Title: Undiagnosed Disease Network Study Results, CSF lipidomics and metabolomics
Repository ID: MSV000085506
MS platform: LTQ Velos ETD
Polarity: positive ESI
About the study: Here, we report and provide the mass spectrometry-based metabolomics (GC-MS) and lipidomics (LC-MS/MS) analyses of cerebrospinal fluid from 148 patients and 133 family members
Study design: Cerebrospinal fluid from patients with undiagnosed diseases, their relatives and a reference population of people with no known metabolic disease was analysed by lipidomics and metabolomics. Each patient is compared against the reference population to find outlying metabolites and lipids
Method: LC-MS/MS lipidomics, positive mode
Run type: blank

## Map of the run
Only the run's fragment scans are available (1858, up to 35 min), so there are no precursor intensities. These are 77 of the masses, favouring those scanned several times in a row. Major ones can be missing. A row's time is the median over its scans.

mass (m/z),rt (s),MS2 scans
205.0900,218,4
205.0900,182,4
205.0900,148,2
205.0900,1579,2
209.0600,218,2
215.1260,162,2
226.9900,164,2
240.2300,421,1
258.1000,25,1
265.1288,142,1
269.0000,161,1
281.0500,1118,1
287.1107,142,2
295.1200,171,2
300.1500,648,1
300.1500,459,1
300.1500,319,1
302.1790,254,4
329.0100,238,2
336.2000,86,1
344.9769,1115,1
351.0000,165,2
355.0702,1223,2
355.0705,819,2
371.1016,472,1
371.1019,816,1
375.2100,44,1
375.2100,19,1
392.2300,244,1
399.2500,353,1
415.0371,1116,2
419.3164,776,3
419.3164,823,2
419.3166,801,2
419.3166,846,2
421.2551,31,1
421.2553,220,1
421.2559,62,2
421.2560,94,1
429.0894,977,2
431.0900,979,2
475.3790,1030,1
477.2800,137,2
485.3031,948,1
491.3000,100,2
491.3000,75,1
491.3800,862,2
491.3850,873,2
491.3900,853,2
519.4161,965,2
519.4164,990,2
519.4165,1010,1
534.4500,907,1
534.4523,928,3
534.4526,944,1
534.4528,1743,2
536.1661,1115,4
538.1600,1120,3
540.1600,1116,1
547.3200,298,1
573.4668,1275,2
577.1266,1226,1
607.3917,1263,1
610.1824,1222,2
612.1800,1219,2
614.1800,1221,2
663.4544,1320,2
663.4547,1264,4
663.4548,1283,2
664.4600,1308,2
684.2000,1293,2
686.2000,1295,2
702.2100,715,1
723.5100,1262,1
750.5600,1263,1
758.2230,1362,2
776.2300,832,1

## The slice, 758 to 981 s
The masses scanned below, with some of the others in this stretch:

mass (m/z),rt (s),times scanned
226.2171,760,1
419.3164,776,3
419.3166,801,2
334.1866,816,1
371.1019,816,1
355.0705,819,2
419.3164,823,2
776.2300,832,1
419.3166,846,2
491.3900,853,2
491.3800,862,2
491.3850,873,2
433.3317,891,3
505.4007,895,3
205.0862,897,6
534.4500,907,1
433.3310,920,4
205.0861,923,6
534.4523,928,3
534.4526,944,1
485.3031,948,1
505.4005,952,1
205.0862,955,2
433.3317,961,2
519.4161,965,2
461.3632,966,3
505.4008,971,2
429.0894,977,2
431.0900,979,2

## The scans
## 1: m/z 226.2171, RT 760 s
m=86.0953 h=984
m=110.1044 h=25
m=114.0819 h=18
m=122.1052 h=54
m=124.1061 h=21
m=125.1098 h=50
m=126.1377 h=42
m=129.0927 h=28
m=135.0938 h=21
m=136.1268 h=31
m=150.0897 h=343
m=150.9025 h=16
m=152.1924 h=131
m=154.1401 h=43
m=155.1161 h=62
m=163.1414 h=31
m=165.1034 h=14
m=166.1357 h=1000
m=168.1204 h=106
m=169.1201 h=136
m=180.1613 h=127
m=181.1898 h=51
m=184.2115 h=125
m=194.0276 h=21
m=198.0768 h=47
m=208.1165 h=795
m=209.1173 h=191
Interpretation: Best ion formula, uncertain: C14H28NO+. Confidence 0.63.
Peaks: 86.0953 C5H12N+

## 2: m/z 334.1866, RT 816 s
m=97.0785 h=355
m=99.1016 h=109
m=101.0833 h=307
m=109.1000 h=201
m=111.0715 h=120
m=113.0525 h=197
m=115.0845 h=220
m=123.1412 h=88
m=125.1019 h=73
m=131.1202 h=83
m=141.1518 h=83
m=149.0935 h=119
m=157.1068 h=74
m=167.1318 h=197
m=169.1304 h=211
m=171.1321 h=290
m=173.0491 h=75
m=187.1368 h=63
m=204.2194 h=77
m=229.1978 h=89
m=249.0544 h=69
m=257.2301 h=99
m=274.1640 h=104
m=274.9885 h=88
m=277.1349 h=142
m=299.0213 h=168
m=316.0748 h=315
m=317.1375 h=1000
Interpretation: Losses from the precursor: C2H4O2 to 274.1640.

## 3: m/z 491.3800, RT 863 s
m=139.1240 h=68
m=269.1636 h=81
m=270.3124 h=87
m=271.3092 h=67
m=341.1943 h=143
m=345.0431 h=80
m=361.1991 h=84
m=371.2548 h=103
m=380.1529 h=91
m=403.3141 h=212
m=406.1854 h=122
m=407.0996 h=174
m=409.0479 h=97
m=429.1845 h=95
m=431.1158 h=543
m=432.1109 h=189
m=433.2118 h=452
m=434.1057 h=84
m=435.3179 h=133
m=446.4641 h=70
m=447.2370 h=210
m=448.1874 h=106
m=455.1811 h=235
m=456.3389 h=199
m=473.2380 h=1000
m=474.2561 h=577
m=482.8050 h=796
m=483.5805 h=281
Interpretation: Losses from the precursor: C4H8 to 435.3179. By mass alone: 139.1240 C8H15N2+.

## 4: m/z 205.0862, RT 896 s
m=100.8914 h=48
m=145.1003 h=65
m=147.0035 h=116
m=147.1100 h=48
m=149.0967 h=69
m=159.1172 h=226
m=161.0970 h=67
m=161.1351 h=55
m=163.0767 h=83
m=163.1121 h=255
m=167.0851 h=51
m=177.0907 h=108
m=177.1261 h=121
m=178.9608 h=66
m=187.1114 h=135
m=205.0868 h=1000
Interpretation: Best ion formula, uncertain: C12H13O3+. This scan alone may not settle the call.

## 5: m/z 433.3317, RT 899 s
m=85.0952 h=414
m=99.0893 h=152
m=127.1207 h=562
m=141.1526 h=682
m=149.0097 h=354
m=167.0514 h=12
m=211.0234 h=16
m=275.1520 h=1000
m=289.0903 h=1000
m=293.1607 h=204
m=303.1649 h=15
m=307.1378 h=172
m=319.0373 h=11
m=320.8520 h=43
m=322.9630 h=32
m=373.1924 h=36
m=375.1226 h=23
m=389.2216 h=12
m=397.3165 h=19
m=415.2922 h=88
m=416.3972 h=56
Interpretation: Best ion formula, uncertain: C27H45O4+. This scan alone may not settle the call. Some main peaks are unassigned, so the spectrum may be mixed.

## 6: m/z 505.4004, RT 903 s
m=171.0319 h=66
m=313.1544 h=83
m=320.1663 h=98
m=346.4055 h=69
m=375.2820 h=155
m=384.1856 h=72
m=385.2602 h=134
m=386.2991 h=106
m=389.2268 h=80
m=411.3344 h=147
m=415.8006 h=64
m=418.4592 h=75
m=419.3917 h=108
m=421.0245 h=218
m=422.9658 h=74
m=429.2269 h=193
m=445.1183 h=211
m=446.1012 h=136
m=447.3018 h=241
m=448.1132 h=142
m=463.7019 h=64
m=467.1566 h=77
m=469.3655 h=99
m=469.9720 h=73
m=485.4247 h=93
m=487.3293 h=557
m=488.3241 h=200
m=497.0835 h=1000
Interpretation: Best ion formula, uncertain: C30H53N2O4+. This scan alone may not settle the call. Some main peaks are unassigned, so the spectrum may be mixed.

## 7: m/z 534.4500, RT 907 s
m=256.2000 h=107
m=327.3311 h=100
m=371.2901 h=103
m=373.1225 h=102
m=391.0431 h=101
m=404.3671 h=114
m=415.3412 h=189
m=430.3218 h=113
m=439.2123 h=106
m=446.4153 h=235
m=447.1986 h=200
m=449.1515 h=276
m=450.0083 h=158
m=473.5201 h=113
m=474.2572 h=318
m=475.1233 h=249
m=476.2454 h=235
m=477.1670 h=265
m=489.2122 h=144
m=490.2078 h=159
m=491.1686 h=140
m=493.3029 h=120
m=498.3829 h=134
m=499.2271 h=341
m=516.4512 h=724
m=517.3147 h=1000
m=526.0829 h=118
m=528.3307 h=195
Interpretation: Best ion formula, uncertain: C33H60NO4+. This scan alone may not settle the call.

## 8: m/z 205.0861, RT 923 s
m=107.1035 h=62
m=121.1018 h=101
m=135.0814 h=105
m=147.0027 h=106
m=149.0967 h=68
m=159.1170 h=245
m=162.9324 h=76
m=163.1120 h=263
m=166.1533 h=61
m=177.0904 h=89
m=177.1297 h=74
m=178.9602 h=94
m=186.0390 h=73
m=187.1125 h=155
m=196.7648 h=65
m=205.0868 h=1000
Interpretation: Best ion formula, uncertain: C12H13O3+. This scan alone may not settle the call.

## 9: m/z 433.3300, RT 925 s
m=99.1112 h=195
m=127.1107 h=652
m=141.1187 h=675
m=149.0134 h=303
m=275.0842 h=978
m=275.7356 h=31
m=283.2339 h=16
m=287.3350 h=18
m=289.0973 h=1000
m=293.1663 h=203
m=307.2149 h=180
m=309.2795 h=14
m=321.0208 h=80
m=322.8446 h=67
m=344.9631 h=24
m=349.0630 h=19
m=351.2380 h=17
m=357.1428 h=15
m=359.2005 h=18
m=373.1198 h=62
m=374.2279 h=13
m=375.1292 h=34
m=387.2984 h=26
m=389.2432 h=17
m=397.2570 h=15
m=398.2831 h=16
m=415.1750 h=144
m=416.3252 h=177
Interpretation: Best ion formula, uncertain: C27H45O4+. This scan alone may not settle the call. Some main peaks are unassigned, so the spectrum may be mixed.

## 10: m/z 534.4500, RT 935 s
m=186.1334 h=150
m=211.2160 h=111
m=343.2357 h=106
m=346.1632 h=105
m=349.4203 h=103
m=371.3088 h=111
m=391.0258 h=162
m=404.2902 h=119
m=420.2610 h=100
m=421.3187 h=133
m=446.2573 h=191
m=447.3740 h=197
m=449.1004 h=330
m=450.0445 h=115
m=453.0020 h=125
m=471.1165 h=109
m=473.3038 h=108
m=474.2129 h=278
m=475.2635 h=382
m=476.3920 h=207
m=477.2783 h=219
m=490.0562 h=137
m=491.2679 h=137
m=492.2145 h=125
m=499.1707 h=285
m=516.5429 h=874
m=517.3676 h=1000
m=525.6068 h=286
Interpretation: Best ion formula, uncertain: C33H60NO4+. This scan alone may not settle the call. Some main peaks are unassigned, so the spectrum may be mixed.

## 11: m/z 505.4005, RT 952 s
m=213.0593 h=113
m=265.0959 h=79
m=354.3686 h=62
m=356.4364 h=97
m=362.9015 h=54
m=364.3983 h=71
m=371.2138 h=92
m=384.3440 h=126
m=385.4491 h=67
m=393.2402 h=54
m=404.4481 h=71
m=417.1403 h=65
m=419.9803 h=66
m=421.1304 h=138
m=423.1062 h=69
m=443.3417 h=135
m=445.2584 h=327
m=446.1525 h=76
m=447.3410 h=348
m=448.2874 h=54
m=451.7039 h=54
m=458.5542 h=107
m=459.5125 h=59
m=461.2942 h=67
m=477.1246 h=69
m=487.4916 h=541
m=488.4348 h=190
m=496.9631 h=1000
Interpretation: Best ion formula, uncertain: C30H53N2O4+. This scan alone may not settle the call. Some main peaks are unassigned, so the spectrum may be mixed.

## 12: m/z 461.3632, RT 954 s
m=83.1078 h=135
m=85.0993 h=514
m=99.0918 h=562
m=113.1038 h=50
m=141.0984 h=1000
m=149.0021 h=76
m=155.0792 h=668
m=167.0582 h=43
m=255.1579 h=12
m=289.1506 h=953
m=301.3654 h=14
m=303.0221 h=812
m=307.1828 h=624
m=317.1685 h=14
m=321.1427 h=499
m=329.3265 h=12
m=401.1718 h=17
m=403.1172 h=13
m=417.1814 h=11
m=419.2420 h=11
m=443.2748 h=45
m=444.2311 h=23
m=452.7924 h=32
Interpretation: Composition C29H49O4+; not identified further. This scan alone may not settle the call. Some main peaks are unassigned, so the spectrum may be mixed.

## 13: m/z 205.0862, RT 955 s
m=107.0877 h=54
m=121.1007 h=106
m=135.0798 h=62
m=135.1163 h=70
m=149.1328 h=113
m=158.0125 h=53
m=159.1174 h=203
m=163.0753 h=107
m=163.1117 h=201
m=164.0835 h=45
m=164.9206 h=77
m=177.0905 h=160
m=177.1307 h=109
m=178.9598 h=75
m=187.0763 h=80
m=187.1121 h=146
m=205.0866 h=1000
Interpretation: Best ion formula, uncertain: C12H13O3+. This scan alone may not settle the call.

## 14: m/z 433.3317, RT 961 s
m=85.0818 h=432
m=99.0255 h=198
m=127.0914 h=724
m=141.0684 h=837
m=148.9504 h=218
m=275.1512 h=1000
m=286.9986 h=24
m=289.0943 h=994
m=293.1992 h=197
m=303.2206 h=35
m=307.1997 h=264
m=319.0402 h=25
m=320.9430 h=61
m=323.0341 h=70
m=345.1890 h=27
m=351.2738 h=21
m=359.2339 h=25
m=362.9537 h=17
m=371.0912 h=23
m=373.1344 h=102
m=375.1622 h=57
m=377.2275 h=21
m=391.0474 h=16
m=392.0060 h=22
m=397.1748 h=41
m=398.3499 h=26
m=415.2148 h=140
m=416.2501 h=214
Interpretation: Best ion formula, uncertain: C27H45O4+. This scan alone may not settle the call. Some main peaks are unassigned, so the spectrum may be mixed.

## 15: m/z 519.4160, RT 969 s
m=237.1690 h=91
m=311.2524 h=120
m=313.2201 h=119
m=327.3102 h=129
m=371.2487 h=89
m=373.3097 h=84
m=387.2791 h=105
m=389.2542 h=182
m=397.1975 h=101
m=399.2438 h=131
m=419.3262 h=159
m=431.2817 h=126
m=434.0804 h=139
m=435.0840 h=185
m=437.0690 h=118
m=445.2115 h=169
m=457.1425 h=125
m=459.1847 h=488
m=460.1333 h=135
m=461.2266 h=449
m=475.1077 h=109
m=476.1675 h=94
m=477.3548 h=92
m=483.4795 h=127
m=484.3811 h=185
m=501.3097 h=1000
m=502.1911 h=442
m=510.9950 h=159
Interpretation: Best ion formula, uncertain: C31H55N2O4+. This scan alone may not settle the call.

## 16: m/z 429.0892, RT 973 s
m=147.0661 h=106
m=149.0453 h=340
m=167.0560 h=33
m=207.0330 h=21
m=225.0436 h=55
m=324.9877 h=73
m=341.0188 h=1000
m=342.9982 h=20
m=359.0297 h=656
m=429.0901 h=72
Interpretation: Likely siloxane background ion. Confidence 0.95.

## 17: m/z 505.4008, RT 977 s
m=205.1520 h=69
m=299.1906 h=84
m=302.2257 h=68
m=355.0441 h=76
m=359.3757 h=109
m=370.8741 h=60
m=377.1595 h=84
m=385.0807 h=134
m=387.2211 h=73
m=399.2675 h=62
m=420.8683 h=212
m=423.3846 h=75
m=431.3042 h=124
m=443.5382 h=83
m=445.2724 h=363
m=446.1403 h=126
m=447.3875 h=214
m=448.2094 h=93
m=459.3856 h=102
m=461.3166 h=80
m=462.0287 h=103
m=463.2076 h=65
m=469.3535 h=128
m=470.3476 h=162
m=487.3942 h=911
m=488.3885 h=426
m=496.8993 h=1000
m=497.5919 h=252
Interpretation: Best ion formula, uncertain: C30H53N2O4+. This scan alone may not settle the call.

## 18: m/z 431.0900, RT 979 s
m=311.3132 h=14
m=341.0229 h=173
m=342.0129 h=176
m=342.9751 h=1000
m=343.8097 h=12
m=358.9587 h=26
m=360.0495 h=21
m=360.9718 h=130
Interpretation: Likely inorganic or metal-containing ion. Confidence 0.80.

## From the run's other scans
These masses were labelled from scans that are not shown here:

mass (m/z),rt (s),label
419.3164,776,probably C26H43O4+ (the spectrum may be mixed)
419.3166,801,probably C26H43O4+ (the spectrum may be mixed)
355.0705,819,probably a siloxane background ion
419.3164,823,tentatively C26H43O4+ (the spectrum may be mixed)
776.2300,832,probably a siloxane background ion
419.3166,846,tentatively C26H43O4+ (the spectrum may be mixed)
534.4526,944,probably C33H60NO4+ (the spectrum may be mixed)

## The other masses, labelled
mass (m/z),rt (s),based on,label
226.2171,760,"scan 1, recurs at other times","tentatively C14H28NO+ (perhaps background, or a peak's tail)"
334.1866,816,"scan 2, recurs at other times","unlabelled (perhaps background, or a peak's tail)"
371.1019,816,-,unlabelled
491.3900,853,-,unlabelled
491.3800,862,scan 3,unlabelled
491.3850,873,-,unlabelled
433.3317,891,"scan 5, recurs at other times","tentatively C27H45O4+ (the spectrum may be mixed) (perhaps background, or a peak's tail)"
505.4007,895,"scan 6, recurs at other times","tentatively C30H53N2O4+ (the spectrum may be mixed) (perhaps background, or a peak's tail)"
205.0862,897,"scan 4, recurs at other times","tentatively C12H13O3+ (perhaps background, or a peak's tail)"
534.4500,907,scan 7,tentatively C33H60NO4+
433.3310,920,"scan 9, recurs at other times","tentatively C27H45O4+ (the spectrum may be mixed) (perhaps background, or a peak's tail)"
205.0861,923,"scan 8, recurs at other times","tentatively C12H13O3+ (perhaps background, or a peak's tail)"
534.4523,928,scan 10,tentatively C33H60NO4+ (the spectrum may be mixed)
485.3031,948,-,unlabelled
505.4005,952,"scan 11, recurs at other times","tentatively C30H53N2O4+ (the spectrum may be mixed) (perhaps background, or a peak's tail)"
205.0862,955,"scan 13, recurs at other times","tentatively C12H13O3+ (perhaps background, or a peak's tail)"
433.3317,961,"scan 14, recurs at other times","tentatively C27H45O4+ (the spectrum may be mixed) (perhaps background, or a peak's tail)"
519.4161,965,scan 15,tentatively C31H55N2O4+
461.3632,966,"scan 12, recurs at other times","probably C29H49O4+ (the spectrum may be mixed) (perhaps background, or a peak's tail)"
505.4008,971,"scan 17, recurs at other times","tentatively C30H53N2O4+ (perhaps background, or a peak's tail)"
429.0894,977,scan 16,probably a siloxane background ion
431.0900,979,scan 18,probably an inorganic or metal-containing ion